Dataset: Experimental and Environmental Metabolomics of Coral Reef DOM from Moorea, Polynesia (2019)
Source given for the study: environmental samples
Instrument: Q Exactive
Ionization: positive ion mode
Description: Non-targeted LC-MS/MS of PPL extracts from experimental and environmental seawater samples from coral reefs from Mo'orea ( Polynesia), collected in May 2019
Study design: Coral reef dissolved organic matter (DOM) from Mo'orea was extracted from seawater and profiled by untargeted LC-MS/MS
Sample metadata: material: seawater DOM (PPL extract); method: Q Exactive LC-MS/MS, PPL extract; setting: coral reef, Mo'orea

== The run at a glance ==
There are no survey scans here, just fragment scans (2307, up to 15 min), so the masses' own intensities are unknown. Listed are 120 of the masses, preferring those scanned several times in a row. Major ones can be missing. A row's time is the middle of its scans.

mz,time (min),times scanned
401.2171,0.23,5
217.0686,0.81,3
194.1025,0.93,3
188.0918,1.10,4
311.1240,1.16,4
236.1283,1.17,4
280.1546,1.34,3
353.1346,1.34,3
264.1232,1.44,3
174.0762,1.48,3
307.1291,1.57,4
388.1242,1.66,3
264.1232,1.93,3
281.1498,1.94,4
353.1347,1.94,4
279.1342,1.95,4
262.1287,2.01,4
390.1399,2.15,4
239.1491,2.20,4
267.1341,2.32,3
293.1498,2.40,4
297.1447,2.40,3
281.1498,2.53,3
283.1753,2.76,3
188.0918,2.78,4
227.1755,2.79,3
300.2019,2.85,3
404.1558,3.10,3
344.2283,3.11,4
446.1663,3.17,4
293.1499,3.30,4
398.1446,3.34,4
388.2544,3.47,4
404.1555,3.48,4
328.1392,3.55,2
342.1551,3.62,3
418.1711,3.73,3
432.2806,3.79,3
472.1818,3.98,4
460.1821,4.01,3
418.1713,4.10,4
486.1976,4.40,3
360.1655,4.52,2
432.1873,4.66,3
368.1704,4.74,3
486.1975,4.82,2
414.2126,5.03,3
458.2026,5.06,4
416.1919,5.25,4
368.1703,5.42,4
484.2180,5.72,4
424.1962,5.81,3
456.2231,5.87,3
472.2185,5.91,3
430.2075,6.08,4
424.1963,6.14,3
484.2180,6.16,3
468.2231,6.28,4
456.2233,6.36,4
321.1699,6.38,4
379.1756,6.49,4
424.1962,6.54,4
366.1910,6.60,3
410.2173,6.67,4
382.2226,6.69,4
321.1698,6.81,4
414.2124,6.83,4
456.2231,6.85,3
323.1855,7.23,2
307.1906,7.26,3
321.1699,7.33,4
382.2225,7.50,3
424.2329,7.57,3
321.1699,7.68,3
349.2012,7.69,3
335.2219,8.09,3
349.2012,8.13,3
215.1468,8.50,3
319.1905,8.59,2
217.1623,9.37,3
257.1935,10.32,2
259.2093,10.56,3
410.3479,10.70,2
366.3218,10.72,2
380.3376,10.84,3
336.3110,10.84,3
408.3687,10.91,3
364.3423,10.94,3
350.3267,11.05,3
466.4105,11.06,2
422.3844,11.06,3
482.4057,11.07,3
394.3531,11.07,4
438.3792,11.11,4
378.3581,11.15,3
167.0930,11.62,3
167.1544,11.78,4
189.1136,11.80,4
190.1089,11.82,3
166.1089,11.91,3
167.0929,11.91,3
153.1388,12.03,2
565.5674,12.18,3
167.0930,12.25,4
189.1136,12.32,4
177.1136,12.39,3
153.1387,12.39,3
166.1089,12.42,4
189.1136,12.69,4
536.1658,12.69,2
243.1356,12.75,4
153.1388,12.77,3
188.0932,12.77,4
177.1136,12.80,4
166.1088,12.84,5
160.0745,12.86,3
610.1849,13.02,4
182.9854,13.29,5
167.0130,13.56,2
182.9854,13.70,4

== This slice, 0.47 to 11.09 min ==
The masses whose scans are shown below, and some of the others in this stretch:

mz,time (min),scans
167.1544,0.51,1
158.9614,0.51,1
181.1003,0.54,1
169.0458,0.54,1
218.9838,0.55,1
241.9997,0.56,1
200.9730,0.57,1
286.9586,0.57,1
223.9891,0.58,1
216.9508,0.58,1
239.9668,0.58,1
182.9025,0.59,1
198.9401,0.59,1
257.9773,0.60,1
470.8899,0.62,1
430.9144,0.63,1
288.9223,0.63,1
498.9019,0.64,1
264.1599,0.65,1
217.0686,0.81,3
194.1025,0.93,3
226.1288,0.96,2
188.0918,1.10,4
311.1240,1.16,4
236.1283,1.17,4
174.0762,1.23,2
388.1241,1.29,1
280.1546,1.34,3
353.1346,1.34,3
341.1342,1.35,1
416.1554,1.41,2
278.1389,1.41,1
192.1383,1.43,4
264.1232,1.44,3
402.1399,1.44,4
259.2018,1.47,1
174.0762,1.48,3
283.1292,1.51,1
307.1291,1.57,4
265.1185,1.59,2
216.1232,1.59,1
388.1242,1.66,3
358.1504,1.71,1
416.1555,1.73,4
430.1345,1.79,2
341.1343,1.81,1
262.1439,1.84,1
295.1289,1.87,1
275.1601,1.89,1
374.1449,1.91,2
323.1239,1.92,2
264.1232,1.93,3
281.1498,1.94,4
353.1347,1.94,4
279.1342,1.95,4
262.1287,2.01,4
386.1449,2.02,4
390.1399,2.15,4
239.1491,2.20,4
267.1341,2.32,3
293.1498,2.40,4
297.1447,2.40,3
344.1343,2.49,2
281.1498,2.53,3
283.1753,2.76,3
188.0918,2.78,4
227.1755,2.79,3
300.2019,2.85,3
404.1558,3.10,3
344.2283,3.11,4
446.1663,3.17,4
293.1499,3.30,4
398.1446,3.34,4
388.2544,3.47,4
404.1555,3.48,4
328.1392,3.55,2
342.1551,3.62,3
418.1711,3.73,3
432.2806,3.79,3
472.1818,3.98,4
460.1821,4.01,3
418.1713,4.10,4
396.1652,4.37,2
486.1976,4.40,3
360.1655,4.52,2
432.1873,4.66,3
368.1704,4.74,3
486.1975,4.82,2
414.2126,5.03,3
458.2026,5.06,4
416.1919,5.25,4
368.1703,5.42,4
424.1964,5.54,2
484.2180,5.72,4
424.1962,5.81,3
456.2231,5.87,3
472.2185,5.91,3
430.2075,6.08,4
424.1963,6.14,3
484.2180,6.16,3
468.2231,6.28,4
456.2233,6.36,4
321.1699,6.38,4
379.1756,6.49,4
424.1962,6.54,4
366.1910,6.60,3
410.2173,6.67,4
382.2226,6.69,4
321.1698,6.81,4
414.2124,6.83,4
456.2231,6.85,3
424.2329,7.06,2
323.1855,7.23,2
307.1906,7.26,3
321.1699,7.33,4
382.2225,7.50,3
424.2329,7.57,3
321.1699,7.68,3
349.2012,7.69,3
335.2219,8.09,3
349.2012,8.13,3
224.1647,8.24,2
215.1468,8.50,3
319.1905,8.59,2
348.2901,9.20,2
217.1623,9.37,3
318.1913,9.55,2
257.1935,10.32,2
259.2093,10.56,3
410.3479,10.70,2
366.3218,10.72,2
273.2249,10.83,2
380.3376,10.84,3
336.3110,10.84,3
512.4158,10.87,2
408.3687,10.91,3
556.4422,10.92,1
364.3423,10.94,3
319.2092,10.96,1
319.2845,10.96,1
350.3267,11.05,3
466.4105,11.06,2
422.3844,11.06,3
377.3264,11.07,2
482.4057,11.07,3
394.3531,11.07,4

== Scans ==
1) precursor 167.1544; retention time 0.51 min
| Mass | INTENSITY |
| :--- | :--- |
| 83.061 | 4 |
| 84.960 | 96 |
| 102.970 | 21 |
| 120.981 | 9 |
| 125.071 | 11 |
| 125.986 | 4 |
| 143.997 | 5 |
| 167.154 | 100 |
Ion formula probably C10H19N2+. The call may need more than this one scan. Much of the strong signal is not assigned to this ion.

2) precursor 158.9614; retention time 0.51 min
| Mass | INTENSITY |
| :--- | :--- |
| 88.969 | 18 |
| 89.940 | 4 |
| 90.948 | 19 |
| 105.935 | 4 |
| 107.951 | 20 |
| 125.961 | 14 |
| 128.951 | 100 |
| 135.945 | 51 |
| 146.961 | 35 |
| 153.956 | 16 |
Likely salt cluster ion. Estimated probability 0.80.

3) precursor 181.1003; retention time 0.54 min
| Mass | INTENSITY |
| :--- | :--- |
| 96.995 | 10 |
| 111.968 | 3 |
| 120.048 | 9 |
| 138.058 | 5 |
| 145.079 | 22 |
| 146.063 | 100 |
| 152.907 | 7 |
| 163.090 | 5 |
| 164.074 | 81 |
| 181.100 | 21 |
C6H17N2O2S+; most likely C6H16N2O2S as [M+H]+. No structure assigned. Estimated probability 0.77.
Assigned peaks: 181.100 precursor; 164.074 C6H14NO2S+ (NH3 lost); 163.090 C6H15N2OS+ (H2O lost); 146.063 C6H12NOS+ (H2O + NH3 lost); 145.079 C6H13N2S+ (2 H2O lost); 138.058 C4H12NO2S+ (C2H5N lost); 120.048 C4H10NOS+ (C2H7NO lost)

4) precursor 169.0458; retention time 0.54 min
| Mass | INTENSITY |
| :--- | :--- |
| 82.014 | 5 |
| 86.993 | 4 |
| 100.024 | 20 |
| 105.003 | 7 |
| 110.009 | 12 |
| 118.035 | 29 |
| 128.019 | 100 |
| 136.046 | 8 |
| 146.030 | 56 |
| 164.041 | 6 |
Probably not a sample metabolite as such: magnesium adduct ion, MgC5H9N2O3+. Estimated probability 0.91.

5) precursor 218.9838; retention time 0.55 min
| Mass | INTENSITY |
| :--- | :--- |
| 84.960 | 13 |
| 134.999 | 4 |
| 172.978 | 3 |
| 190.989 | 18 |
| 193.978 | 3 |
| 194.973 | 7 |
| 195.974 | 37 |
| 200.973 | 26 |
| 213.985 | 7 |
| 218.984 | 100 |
Likely inorganic or metal-containing ion. Estimated probability 0.80.

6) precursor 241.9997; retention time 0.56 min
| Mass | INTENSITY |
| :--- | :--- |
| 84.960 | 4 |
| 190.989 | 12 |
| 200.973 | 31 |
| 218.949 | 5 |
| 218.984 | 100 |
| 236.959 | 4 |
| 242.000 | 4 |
Likely inorganic or metal-containing ion. Estimated probability 0.80.

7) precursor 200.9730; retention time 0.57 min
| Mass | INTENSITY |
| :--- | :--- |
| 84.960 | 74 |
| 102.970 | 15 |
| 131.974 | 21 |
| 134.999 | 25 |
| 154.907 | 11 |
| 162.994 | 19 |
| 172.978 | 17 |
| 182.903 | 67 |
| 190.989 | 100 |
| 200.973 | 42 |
Probably not a sample metabolite as such: calcium adduct ion, CaC8H3NO3+. Estimated probability 0.52.

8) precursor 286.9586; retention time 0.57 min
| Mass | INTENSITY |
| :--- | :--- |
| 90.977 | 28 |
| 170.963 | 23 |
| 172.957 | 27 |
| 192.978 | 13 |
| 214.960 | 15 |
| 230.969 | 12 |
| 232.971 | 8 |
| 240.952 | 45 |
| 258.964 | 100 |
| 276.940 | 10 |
Likely inorganic or metal-containing ion. Estimated probability 0.80.

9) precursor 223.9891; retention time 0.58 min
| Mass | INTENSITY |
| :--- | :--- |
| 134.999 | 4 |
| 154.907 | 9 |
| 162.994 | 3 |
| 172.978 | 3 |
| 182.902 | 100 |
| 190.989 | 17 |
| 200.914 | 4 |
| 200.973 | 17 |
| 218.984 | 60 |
Likely inorganic or metal-containing ion. Estimated probability 0.80.

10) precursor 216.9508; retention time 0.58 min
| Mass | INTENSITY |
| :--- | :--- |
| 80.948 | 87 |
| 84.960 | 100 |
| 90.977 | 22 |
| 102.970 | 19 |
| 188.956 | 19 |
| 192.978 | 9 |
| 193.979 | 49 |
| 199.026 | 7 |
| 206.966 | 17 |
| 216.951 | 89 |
Likely inorganic or metal-containing ion. Estimated probability 0.80.

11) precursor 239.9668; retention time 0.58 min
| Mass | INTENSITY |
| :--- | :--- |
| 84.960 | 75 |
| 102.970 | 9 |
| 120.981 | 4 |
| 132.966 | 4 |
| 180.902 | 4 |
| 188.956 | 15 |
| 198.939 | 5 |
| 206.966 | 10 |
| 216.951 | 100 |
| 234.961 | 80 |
Likely inorganic or metal-containing ion. Estimated probability 0.80.

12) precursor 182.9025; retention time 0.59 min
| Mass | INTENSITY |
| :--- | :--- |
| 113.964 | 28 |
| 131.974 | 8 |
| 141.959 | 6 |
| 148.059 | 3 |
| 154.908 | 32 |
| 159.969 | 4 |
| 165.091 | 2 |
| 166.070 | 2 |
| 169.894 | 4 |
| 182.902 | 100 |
Likely inorganic or metal-containing ion. Estimated probability 0.80.

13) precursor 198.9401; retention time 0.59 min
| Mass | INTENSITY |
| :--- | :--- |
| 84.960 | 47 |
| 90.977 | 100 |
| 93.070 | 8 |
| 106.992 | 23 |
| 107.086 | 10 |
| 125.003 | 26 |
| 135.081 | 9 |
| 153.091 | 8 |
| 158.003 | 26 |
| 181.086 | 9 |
Likely inorganic or metal-containing ion. A better scan would help confirm this. Estimated probability 0.78.

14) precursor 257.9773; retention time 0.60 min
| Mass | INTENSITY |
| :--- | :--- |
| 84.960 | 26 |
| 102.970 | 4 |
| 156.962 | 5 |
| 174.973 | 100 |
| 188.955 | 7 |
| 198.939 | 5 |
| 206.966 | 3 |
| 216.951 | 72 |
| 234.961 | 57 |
Likely inorganic or metal-containing ion. Estimated probability 0.80.

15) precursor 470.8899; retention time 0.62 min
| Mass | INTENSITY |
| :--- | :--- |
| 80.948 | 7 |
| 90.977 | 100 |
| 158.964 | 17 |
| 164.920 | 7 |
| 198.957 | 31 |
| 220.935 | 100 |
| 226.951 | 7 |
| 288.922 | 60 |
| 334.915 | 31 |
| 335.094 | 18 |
Likely inorganic or metal-containing ion. Estimated probability 0.80.

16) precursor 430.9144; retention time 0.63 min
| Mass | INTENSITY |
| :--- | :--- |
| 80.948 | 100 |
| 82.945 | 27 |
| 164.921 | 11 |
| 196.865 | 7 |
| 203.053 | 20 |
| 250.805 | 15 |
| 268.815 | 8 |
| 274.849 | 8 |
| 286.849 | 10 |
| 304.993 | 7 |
Likely salt cluster ion. Estimated probability 0.80.

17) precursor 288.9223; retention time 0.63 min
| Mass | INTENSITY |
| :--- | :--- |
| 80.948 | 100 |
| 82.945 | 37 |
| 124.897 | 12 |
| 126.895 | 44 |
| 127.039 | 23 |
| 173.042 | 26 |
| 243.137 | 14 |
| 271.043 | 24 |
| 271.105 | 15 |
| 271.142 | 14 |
Likely inorganic or metal-containing ion. A better scan would help confirm this. Estimated probability 0.78.

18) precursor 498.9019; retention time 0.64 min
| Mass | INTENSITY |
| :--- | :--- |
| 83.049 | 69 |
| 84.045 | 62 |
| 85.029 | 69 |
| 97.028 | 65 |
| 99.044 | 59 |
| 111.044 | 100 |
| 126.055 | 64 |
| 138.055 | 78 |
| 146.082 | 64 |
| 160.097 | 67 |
Likely salt cluster ion. A better scan would help confirm this. Estimated probability 0.70.

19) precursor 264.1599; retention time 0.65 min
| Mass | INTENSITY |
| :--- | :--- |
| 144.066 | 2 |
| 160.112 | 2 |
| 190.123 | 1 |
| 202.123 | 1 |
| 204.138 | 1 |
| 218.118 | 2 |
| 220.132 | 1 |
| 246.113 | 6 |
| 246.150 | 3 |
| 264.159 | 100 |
Composition C15H22NO3+; not identified further. Estimated probability 0.95.
Assigned peaks: 264.159 precursor; 246.150 C15H20NO2+ (H2O lost); 218.118 C13H16NO2+ (C2H6O lost); 204.138 C13H18NO+ (C2H4O2 lost); 202.123 C13H16NO+ (C2H6O2 lost); 190.123 C12H16NO+ (C3H6O2 lost); 160.112 C11H14N+; 144.066 C6H10NO3+

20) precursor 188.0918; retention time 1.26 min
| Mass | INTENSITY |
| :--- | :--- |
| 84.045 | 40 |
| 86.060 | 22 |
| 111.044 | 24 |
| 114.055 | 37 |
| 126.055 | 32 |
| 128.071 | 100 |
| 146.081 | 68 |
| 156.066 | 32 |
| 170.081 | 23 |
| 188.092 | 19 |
Composition C8H14NO4+; not identified further. Estimated probability 1.00. Likely class: Organooxygen compounds.
Assigned peaks: 188.092 precursor; 170.081 C8H12NO3+ (H2O lost); 156.066 C7H10NO3+ (CH4O lost); 146.081 C6H12NO3+ (C2H2O lost); 128.071 C6H10NO2+ (C2H4O2 lost); 126.055 C6H8NO2+ (C2H6O2 lost); 114.055 C5H8NO2+ (C3H6O2 lost); 111.044 C6H7O2+ (C2H7NO2 lost); 86.060 C4H8NO+; 84.045 C4H6NO+

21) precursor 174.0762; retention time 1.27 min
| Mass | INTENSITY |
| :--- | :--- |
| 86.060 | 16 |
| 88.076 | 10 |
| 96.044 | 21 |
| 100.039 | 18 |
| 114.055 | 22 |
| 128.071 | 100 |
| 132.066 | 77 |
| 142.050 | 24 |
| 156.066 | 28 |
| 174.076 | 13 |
C7H12NO4+; most likely C7H11NO4 as [M+H]+. No structure assigned. Estimated probability 1.00. Likely class: Carboxylic acids and derivatives.
Assigned peaks: 174.076 precursor; 156.066 C7H10NO3+ (H2O lost); 142.050 C6H8NO3+ (CH4O lost); 132.066 C5H10NO3+ (C2H2O lost); 128.071 C6H10NO2+ (CH2O2 lost); 114.055 C5H8NO2+ (C2H4O2 lost); 100.039 C4H6NO2+ (C3H6O2 lost); 96.044 C5H6NO+ (C2H6O3 lost); 88.076 C4H10NO+ (C3H2O3 lost); 86.060 C4H8NO+ (C3H4O3 lost)

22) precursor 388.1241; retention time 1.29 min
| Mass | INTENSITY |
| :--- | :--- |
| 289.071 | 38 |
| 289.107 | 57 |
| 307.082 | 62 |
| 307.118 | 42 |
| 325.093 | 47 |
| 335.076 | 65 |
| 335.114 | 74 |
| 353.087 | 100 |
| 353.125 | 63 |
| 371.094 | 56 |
C16H22NO10+; most likely C16H18O10 as [M+NH4]+. No structure assigned. Estimated probability 0.93.
Assigned peaks: 353.087 C16H17O9+ (H2O + NH3 lost); 335.076 C16H15O8+ (2 H2O + NH3 lost); 325.093 C15H17O8+ (CH5NO2 lost); 307.082 C15H15O7+; 289.071 C15H13O6+

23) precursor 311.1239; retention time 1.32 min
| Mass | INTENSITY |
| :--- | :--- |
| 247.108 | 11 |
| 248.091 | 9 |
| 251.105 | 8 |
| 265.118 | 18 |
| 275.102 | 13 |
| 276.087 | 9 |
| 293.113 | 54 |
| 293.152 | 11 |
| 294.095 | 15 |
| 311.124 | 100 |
C14H19N2O6+; most likely C14H18N2O6 as [M+H]+. No structure assigned. Estimated probability 0.85.
Assigned peaks: 311.124 precursor; 293.113 C14H17N2O5+ (H2O lost); 276.087 C14H14NO5+ (H2O + NH3 lost); 275.102 C14H15N2O4+ (2 H2O lost); 265.118 C13H17N2O4+ (CH2O2 lost); 248.091 C13H14NO4+ (CH5NO2 lost); 247.108 C13H15N2O3+ (CH2O2 + H2O lost)

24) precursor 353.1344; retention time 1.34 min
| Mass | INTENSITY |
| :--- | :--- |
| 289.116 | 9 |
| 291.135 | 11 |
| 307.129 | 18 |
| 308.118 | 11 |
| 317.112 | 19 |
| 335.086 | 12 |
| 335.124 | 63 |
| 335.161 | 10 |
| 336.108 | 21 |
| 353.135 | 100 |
Ion formula probably C16H21N2O7+. Estimated probability 0.60.
Assigned peaks: 353.135 precursor; 336.108 C16H18NO7+ (NH3 lost); 335.124 C16H19N2O6+ (H2O lost); 317.112 C16H17N2O5+ (2 H2O lost); 307.129 C15H19N2O5+ (CH2O2 lost); 291.135 C15H19N2O4+ (CH2O3 lost); 289.116 C12H19NO7+•

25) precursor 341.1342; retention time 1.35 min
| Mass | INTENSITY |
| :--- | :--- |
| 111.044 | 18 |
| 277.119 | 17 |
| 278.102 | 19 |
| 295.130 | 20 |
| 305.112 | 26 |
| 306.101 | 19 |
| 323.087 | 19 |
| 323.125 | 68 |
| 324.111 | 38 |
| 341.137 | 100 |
Composition C15H21N2O7+; not identified further. Estimated probability 0.99.
Assigned peaks: 341.137 precursor; 323.125 C15H19N2O6+ (H2O lost); 295.130 C14H19N2O5+ (CH2O2 lost); 278.102 C14H16NO5+ (CH5NO2 lost); 277.119 C14H17N2O4+ (CH2O2 + H2O lost); 111.044 C6H7O2+

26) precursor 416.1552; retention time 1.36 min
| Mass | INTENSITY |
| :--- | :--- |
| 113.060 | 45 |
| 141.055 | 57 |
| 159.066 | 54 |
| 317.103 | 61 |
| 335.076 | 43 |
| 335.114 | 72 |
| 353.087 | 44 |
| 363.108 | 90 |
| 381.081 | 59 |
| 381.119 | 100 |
C18H26NO10+; most likely C18H22O10 as [M+NH4]+. No structure assigned. Estimated probability 0.99.
Assigned peaks: 381.119 C18H21O9+ (H2O + NH3 lost); 363.108 C18H19O8+ (2 H2O + NH3 lost); 353.087 C16H17O9+; 335.114 C17H19O7+; 335.076 C16H15O8+; 317.103 C17H17O6+; 159.066 C7H11O4+; 141.055 C7H9O3+; 113.060 C6H9O2+

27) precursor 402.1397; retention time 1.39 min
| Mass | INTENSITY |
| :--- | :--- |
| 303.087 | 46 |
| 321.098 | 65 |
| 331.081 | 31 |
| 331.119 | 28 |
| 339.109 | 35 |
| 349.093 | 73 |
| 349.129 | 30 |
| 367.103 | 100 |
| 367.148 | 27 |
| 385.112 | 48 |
C17H24NO10+; most likely C17H20O10 as [M+NH4]+. No structure assigned. Estimated probability 0.99.
Assigned peaks: 367.103 C17H19O9+ (H2O + NH3 lost); 349.093 C17H17O8+ (2 H2O + NH3 lost); 331.081 C17H15O7+; 321.098 C16H17O7+; 303.087 C16H15O6+

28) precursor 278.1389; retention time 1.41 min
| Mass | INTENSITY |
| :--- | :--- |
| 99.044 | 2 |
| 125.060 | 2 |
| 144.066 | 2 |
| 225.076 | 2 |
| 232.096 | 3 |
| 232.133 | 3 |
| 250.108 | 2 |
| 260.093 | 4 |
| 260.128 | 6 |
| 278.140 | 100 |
Composition C15H20NO4+; not identified further. Estimated probability 0.99.
Assigned peaks: 278.140 precursor; 260.128 C15H18NO3+ (H2O lost); 250.108 C13H16NO4+ (C2H4 lost); 232.133 C14H18NO2+ (CH2O2 lost); 232.096 C13H14NO3+ (C2H6O lost); 144.066 C6H10NO3+; 125.060 C7H9O2+; 99.044 C5H7O2+

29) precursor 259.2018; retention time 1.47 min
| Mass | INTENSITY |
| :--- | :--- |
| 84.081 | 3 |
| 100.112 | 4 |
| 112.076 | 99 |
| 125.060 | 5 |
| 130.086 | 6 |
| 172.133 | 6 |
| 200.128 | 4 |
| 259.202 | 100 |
Composition C13H27N2O3+; not identified further. Estimated probability 0.98.
Assigned peaks: 259.202 precursor; 172.133 C9H18NO2+ (C4H9NO lost); 130.086 C6H12NO2+; 125.060 C7H9O2+; 112.076 C6H10NO+; 100.112 C6H14N+

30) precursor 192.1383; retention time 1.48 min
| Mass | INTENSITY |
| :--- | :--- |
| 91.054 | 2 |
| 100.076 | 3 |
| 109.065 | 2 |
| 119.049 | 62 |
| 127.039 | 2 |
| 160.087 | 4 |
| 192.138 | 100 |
Composition C12H18NO+; not identified further. Estimated probability 1.00. Likely class: Benzene and substituted derivatives.
Assigned peaks: 192.138 precursor; 119.049 C8H7O+ (C4H11N lost); 100.076 C5H10NO+ (C7H8 lost)

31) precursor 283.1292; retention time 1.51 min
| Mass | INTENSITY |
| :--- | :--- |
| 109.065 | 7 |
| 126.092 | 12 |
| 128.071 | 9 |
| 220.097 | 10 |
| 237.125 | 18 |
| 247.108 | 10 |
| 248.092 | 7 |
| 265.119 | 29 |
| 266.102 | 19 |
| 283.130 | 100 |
Composition C13H19N2O5+; not identified further. Estimated probability 0.98.
Assigned peaks: 283.130 precursor; 266.102 C13H16NO5+ (NH3 lost); 265.119 C13H17N2O4+ (H2O lost); 248.092 C13H14NO4+ (H2O + NH3 lost); 247.108 C13H15N2O3+ (2 H2O lost); 220.097 C12H14NO3+ (CH5NO2 lost); 128.071 C6H10NO2+; 126.092 C7H12NO+; 109.065 C7H9O+

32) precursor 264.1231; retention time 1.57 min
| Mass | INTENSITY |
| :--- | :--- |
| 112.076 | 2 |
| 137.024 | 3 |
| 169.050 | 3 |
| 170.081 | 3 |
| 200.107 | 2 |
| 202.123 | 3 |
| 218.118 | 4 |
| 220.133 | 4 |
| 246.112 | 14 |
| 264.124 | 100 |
Composition C14H18NO4+; not identified further. Estimated probability 0.98.
Assigned peaks: 264.124 precursor; 246.112 C14H16NO3+ (H2O lost); 220.133 C13H18NO2+ (CO2 lost); 218.118 C13H16NO2+ (CH2O2 lost); 202.123 C13H16NO+ (CH2O3 lost); 200.107 C13H14NO+ (CH2O2 + H2O lost); 170.081 C8H12NO3+ (C6H6O lost); 169.050 C8H9O4+ (C6H9N lost); 137.024 C7H5O3+; 112.076 C6H10NO+

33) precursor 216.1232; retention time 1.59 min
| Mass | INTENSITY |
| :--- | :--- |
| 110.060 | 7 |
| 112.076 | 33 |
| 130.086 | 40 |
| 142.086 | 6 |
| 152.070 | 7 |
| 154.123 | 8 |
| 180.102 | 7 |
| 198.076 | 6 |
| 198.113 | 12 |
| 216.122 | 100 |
C10H18NO4+; most likely C10H17NO4 as [M+H]+. No structure assigned. Estimated probability 0.87.
Assigned peaks: 216.122 precursor; 198.113 C10H16NO3+ (H2O lost); 180.102 C10H14NO2+ (2 H2O lost); 154.123 C9H16NO+ (CH2O3 lost); 152.070 C8H10NO2+; 142.086 C7H12NO2+ (C3H6O2 lost); 130.086 C6H12NO2+ (C4H6O2 lost); 112.076 C6H10NO+; 110.060 C6H8NO+

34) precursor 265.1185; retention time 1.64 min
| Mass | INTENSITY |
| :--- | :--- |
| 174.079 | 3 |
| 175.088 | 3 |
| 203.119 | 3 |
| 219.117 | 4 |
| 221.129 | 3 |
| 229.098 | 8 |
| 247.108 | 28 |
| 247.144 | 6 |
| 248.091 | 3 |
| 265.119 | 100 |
Composition C13H17N2O4+; not identified further. Estimated probability 0.99.
Assigned peaks: 265.119 precursor; 247.108 C13H15N2O3+ (H2O lost); 229.098 C13H13N2O2+ (2 H2O lost); 221.129 C12H17N2O2+ (CO2 lost); 203.119 C12H15N2O+ (CH2O3 lost); 175.088 C10H11N2O+ (C3H6O3 lost); 174.079 C10H10N2O+•

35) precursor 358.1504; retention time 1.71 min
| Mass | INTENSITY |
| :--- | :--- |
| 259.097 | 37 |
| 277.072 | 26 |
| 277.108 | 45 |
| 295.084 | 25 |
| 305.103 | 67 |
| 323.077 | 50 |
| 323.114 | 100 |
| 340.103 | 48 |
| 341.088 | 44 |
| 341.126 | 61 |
Composition C16H24NO8+; not identified further. Estimated probability 1.00.
Assigned peaks: 323.114 C16H19O7+ (H2O + NH3 lost); 305.103 C16H17O6+ (2 H2O + NH3 lost); 277.108 C15H17O5+; 259.097 C15H15O4+

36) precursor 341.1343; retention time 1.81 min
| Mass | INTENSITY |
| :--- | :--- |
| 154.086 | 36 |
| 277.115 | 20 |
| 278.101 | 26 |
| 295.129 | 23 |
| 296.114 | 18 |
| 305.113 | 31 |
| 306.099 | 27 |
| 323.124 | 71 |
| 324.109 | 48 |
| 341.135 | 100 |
Composition C15H21N2O7+; not identified further. Estimated probability 1.00.
Assigned peaks: 341.135 precursor; 323.124 C15H19N2O6+ (H2O lost); 305.113 C15H17N2O5+ (2 H2O lost); 295.129 C14H19N2O5+ (CH2O2 lost); 154.086 C8H12NO2+

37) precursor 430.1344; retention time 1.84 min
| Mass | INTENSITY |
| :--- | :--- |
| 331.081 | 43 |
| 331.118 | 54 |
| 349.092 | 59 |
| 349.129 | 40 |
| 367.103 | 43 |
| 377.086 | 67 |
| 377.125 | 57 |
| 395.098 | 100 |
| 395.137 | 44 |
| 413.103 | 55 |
C18H24NO11+; most likely C18H20O11 as [M+NH4]+. No structure assigned. Estimated probability 0.94.
Assigned peaks: 395.098 C18H19O10+ (H2O + NH3 lost); 377.086 C18H17O9+ (2 H2O + NH3 lost); 367.103 C17H19O9+ (CH5NO2 lost); 349.092 C17H17O8+; 331.081 C17H15O7+

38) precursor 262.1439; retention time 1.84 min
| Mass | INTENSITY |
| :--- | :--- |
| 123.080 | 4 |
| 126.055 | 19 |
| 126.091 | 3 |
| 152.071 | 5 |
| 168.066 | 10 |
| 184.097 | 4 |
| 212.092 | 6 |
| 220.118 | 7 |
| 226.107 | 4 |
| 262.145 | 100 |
Composition C15H20NO3+; not identified further. Estimated probability 0.91.
Assigned peaks: 262.145 precursor; 184.097 C9H14NO3+ (C6H6 lost); 168.066 C8H10NO3+ (C7H10 lost); 152.071 C8H10NO2+; 126.091 C7H12NO+; 126.055 C6H8NO2+; 123.080 C8H11O+

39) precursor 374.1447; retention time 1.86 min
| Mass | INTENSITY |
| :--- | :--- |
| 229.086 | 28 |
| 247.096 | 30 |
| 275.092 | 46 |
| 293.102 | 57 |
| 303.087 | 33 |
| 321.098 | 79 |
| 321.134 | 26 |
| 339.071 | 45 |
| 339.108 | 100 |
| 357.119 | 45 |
Composition C16H24NO9+; not identified further. Estimated probability 1.00.
Assigned peaks: 357.119 C16H21O9+ (NH3 lost); 339.108 C16H19O8+ (H2O + NH3 lost); 321.098 C16H17O7+ (2 H2O + NH3 lost); 303.087 C16H15O6+; 293.102 C15H17O6+; 275.092 C15H15O5+; 247.096 C14H15O4+; 229.086 C14H13O3+

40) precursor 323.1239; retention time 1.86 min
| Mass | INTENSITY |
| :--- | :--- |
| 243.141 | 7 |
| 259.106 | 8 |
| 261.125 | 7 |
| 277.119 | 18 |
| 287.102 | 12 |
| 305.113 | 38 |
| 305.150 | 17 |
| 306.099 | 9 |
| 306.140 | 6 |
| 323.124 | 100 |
Composition C15H19N2O6+; not identified further. Estimated probability 0.99.
Assigned peaks: 323.124 precursor; 305.113 C15H17N2O5+ (H2O lost); 287.102 C15H15N2O4+ (2 H2O lost); 277.119 C14H17N2O4+ (CH2O2 lost); 259.106 C11H17NO6+•

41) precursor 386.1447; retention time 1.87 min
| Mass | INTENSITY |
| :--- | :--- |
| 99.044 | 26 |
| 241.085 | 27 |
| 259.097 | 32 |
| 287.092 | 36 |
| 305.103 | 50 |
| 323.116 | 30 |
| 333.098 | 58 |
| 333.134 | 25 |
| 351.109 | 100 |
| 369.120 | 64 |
Composition C17H24NO9+; not identified further. Estimated probability 1.00.
Assigned peaks: 351.109 C17H19O8+ (H2O + NH3 lost); 333.098 C17H17O7+ (2 H2O + NH3 lost); 305.103 C16H17O6+; 287.092 C16H15O5+; 259.097 C15H15O4+; 241.085 C15H13O3+; 99.044 C5H7O2+

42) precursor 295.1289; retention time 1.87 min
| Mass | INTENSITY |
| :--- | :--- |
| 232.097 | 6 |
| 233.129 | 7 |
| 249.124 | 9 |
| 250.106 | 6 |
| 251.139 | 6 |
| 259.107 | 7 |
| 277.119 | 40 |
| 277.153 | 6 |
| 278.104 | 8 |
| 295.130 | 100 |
Composition C14H19N2O5+; not identified further. Estimated probability 1.00.
Assigned peaks: 295.130 precursor; 277.119 C14H17N2O4+ (H2O lost); 259.107 C14H15N2O3+ (2 H2O lost); 251.139 C13H19N2O3+ (CO2 lost); 249.124 C13H17N2O3+ (CH2O2 lost); 233.129 C13H17N2O2+ (CH2O3 lost); 232.097 C13H14NO3+ (CH5NO2 lost)

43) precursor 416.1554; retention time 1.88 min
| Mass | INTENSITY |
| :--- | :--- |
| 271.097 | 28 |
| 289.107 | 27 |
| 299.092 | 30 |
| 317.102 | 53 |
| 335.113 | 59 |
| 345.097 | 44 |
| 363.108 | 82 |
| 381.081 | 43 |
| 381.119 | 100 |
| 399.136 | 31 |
C18H26NO10+; most likely C18H22O10 as [M+NH4]+. No structure assigned. Estimated probability 0.98.
Assigned peaks: 381.119 C18H21O9+ (H2O + NH3 lost); 363.108 C18H19O8+ (2 H2O + NH3 lost); 345.097 C18H17O7+; 335.113 C17H19O7+; 317.102 C17H17O6+; 299.092 C17H15O5+; 289.107 C16H17O5+; 271.097 C16H15O4+

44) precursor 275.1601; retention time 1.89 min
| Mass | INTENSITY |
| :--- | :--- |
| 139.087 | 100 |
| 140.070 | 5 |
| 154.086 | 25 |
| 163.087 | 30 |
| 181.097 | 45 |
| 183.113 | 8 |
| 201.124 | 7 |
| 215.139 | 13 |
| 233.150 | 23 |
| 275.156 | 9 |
Composition C12H23N2O5+; not identified further. Estimated probability 0.95.
Assigned peaks: 233.150 C10H21N2O4+ (C2H2O lost); 215.139 C10H19N2O3+ (C2H4O2 lost); 201.124 C9H17N2O3+ (C3H6O2 lost); 183.113 C9H15N2O2+ (C3H8O3 lost); 181.097 C9H13N2O2+; 163.087 C9H11N2O+; 154.086 C8H12NO2+; 140.070 C7H10NO2+; 139.087 C7H11N2O+

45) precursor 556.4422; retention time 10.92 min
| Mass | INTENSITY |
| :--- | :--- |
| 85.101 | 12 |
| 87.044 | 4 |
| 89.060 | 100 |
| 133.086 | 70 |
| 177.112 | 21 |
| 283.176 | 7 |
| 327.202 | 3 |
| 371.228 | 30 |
[M+NH4]+ of C28H58O9; probably Octaethylene glycol monododecyl ether, CCCCCCCCCCCCOCCOCCOCCOCCOCCOCCOCCOCCO or a near isomer. Estimated probability 0.74. Likely class: Organooxygen compounds.
Assigned peaks: 371.228 C16H35O9+; 283.176 C12H27O7+; 177.112 C8H17O4+; 133.086 C6H13O3+; 89.060 C4H9O2+; 87.044 C4H7O2+; 85.101 C6H13+

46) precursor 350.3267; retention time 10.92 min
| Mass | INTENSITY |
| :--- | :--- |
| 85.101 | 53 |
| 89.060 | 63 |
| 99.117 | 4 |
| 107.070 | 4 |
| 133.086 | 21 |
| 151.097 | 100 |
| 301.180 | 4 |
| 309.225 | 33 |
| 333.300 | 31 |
[M+NH4]+ of C19H40O4; a weak lead is 2-[2-(2-tridecoxyethoxy)ethoxy]ethanol, CCCCCCCCCCCCCOCCOCCOCCO or something close to it. Estimated probability 0.56. Likely class: Organooxygen compounds.
Assigned peaks: 333.300 C19H41O4+ (NH3 lost); 151.097 C6H15O4+; 85.101 C6H13+

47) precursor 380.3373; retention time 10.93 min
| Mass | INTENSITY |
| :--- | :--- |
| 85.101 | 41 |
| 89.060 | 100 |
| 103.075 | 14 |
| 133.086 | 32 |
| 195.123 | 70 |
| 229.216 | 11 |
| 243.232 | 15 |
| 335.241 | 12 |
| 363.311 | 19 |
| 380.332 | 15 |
[M+NH4]+ of C20H42O5; probably 3,6,9,12-Tetraoxatetracosan-1-ol, CCCCCCCCCCCCOCCOCCOCCOCCO or a near isomer. Estimated probability 0.89. Likely class: Organooxygen compounds.
Assigned peaks: 363.311 C20H43O5+ (NH3 lost); 195.123 C8H19O5+; 103.075 C5H11O2+; 85.101 C6H13+
Ranked candidates for C20H42O5 [M+NH4]+: 32% 3,6,9,12-Tetraoxatetracosan-1-ol, CCCCCCCCCCCCOCCOCCOCCOCCO; 7% CCCCCCCCCCOCCOCCOCC(C)OCC(C)O (in silico); 61% something else

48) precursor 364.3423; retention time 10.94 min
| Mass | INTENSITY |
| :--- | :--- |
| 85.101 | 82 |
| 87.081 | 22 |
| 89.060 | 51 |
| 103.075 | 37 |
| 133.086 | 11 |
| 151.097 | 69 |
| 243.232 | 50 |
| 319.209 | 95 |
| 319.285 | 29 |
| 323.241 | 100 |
Ion formula probably C20H46NO4+. Estimated probability 0.76.
Assigned peaks: 319.285 C18H39O4+ (C2H7N lost); 151.097 C6H15O4+; 103.075 C5H11O2+; 87.081 C5H11O+; 85.101 C6H13+
Ranked candidates for C20H42O4 [M+NH4]+: 12% 2-[2-(2-tetradecoxyethoxy)ethoxy]ethanol, CCCCCCCCCCCCCCOCCOCCOCCO; 88% something else

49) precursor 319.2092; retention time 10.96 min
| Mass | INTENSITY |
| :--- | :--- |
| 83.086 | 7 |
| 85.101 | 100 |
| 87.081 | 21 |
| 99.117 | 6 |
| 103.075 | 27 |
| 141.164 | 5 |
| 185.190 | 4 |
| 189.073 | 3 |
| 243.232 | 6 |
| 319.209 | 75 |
Low-mass fragments fit 141.164 C10H21+, 103.075 C5H11O2+, 99.117 C7H15+, 87.081 C5H11O+, 85.101 C6H13+, 83.086 C6H11+. Formula candidates: C20H31OS+, score 0.11.

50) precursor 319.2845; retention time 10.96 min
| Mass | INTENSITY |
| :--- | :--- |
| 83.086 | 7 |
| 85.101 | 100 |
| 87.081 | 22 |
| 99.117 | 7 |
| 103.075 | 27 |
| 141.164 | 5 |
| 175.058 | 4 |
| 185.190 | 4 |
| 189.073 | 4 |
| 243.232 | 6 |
[M+H]+ of C18H38O4; a weak lead is Triethylene Glycol Monododecyl Ether, CCCCCCCCCCCCOCCOCCOCCO or something close to it. Estimated probability 0.57. Likely class: Organooxygen compounds.
Assigned peaks: 243.232 C15H31O2+ (C3H8O2 lost); 141.164 C10H21+; 103.075 C5H11O2+; 99.117 C7H15+; 87.081 C5H11O+; 85.101 C6H13+; 83.086 C6H11+

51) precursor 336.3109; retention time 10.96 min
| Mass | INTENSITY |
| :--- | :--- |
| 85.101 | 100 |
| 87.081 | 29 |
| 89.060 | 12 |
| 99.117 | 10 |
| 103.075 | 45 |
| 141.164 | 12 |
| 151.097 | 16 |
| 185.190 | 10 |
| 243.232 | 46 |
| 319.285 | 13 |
[M+NH4]+ of C18H38O4; a weak lead is Triethylene Glycol Monododecyl Ether, CCCCCCCCCCCCOCCOCCOCCO or something close to it. Estimated probability 0.60. Likely class: Organooxygen compounds.
Assigned peaks: 319.285 C18H39O4+ (NH3 lost); 243.232 C15H31O2+; 151.097 C6H15O4+; 141.164 C10H21+; 103.075 C5H11O2+; 99.117 C7H15+; 87.081 C5H11O+; 85.101 C6H13+

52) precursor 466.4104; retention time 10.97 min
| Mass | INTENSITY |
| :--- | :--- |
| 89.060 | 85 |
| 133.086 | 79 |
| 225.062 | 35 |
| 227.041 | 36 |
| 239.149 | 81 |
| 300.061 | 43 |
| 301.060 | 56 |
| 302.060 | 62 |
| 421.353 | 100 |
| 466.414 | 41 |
[M+NH4]+ of C25H52O6; a weak lead is CCCCCCCCCCCCCCCOCCOCCOCCOCCOCCO or something close to it.

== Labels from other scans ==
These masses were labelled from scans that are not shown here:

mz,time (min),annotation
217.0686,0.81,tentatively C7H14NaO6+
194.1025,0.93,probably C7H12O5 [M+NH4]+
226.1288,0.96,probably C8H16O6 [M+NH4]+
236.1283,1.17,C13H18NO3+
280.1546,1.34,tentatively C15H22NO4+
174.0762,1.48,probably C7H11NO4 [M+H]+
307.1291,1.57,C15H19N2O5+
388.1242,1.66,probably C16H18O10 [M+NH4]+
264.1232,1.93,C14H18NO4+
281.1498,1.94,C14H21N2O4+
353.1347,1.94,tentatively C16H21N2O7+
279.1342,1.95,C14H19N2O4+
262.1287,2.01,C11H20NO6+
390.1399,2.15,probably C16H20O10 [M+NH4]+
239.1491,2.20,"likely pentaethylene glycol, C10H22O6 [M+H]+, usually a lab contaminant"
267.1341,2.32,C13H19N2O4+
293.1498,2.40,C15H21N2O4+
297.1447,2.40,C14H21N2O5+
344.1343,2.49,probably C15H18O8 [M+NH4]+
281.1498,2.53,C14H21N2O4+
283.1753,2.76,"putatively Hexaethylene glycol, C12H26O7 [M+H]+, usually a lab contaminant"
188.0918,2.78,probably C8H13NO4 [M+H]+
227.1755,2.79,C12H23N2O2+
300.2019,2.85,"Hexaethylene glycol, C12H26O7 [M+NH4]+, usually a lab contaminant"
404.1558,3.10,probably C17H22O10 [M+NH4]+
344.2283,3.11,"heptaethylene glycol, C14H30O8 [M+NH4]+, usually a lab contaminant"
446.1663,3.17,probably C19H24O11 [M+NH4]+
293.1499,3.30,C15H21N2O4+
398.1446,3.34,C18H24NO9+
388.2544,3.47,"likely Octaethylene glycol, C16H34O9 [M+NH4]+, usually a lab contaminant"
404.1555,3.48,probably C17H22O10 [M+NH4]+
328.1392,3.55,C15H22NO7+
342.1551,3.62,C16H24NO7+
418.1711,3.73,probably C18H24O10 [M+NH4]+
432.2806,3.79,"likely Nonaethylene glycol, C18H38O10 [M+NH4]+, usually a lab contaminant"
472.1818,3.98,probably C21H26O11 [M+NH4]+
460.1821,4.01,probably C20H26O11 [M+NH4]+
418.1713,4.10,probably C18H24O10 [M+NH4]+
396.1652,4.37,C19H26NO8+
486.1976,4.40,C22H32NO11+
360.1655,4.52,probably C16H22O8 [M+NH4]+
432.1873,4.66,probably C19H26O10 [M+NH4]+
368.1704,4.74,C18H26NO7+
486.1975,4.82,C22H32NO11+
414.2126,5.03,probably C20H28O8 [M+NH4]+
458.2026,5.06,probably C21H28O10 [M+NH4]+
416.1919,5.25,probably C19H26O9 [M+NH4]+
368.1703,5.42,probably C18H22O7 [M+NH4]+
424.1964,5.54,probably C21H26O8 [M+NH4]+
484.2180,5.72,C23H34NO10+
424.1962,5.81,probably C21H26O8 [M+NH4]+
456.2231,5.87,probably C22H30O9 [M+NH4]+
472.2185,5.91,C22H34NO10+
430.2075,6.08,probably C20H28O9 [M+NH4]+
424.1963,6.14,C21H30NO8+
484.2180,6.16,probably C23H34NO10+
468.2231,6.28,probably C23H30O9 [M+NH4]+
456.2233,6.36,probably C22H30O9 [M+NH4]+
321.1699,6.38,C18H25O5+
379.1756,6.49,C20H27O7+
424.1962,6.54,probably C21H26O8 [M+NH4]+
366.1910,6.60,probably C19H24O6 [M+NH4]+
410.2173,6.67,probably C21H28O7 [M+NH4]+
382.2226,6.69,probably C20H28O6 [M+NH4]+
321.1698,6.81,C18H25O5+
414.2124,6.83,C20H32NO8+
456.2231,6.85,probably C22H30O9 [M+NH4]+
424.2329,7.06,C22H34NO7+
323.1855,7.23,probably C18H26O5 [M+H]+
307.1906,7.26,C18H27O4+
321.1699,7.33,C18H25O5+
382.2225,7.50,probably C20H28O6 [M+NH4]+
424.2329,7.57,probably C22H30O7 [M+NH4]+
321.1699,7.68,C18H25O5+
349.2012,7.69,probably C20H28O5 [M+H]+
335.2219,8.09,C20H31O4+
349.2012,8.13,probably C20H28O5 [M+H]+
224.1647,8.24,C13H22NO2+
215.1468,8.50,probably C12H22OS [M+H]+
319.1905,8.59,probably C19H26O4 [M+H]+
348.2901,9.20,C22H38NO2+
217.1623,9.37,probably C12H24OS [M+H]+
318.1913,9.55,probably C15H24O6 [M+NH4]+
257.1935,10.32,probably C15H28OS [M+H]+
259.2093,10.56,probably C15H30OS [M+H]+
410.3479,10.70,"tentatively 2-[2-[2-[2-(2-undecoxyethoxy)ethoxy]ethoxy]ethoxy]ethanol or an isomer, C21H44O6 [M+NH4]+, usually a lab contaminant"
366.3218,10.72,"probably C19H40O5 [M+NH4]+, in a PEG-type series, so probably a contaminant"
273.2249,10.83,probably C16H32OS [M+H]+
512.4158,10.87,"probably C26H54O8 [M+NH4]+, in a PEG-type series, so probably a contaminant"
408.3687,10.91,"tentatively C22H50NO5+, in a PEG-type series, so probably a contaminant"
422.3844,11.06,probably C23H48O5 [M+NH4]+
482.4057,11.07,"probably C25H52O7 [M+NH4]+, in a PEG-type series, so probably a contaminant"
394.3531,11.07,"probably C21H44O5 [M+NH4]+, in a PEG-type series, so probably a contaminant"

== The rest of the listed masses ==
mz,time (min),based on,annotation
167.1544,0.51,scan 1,tentatively C10H19N2+ (the spectrum may be mixed)
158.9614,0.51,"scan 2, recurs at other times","probably a salt cluster ion (perhaps background, or a peak's tail)"
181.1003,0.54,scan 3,probably C6H16N2O2S [M+H]+
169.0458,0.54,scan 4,probably a magnesium adduct ion
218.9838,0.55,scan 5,probably an inorganic or metal-containing ion
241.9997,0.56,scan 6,probably an inorganic or metal-containing ion
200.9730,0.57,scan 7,probably a calcium adduct ion
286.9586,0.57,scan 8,probably an inorganic or metal-containing ion
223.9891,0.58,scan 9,probably an inorganic or metal-containing ion
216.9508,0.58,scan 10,probably an inorganic or metal-containing ion
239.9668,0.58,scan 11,probably an inorganic or metal-containing ion
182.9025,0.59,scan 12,probably an inorganic or metal-containing ion
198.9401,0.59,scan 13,probably an inorganic or metal-containing ion
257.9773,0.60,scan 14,probably an inorganic or metal-containing ion
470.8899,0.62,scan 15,probably an inorganic or metal-containing ion
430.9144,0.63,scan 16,probably a salt cluster ion
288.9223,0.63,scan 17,probably an inorganic or metal-containing ion
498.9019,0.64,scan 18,probably a salt cluster ion
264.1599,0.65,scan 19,C15H22NO3+
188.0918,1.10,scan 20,C8H14NO4+
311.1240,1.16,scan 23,probably C14H18N2O6 [M+H]+
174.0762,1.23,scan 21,probably C7H11NO4 [M+H]+
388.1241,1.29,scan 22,probably C16H18O10 [M+NH4]+
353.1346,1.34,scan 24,tentatively C16H21N2O7+
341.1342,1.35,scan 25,C15H21N2O7+
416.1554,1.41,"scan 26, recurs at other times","probably C18H22O10 [M+NH4]+ (perhaps background, or a peak's tail)"
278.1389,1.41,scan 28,C15H20NO4+
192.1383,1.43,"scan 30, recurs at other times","C12H18NO+ (perhaps background, or a peak's tail)"
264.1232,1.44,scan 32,C14H18NO4+
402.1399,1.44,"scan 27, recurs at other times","probably C17H20O10 [M+NH4]+ (perhaps background, or a peak's tail)"
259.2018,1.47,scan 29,C13H27N2O3+
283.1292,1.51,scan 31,C13H19N2O5+
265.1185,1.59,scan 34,C13H17N2O4+
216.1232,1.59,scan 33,probably C10H17NO4 [M+H]+
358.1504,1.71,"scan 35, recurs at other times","C16H24NO8+ (perhaps background, or a peak's tail)"
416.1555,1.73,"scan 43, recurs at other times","probably C18H22O10 [M+NH4]+ (perhaps background, or a peak's tail)"
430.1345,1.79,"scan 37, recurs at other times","probably C18H20O11 [M+NH4]+ (perhaps background, or a peak's tail)"
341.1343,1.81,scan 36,C15H21N2O7+
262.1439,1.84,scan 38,C15H20NO3+
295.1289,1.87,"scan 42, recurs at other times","C14H19N2O5+ (perhaps background, or a peak's tail)"
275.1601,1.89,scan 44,C12H23N2O5+
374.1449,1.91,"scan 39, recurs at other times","C16H24NO9+ (perhaps background, or a peak's tail)"
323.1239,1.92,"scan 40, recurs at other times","C15H19N2O6+ (perhaps background, or a peak's tail)"
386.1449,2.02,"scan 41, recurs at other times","C17H24NO9+ (perhaps background, or a peak's tail)"
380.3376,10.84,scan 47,"likely 3,6,9,12-Tetraoxatetracosan-1-ol or an isomer, C20H42O5 [M+NH4]+, usually a lab contaminant"
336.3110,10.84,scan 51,"tentatively Triethylene Glycol Monododecyl Ether or an isomer, C18H38O4 [M+NH4]+, usually a lab contaminant"
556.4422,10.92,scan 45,"likely Octaethylene glycol monododecyl ether or an isomer, C28H58O9 [M+NH4]+, usually a lab contaminant"
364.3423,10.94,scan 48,"tentatively C20H46NO4+, in a PEG-type series, so probably a contaminant"
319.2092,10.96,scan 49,unlabelled
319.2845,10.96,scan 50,"tentatively Triethylene Glycol Monododecyl Ether or an isomer, C18H38O4 [M+H]+, usually a lab contaminant"
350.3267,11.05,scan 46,"tentatively 2-[2-(2-tridecoxyethoxy)ethoxy]ethanol or an isomer, C19H40O4 [M+NH4]+, usually a lab contaminant"
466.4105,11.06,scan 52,"tentatively CCCCCCCCCCCCCCCOCCOCCOCCOCCOCCO or an isomer, C25H52O6 [M+NH4]+, usually a lab contaminant"
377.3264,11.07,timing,"probably [M+H]+ of the molecule that gives 394.3531 (C21H44O5), in a PEG-type series, so probably a contaminant"

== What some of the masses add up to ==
- At 11.07 min, 2 masses probably come from one molecule, C21H44O5, in a PEG-type series, so probably a contaminant: 394.3531 [M+NH4]+ and 377.3264 [M+H]+.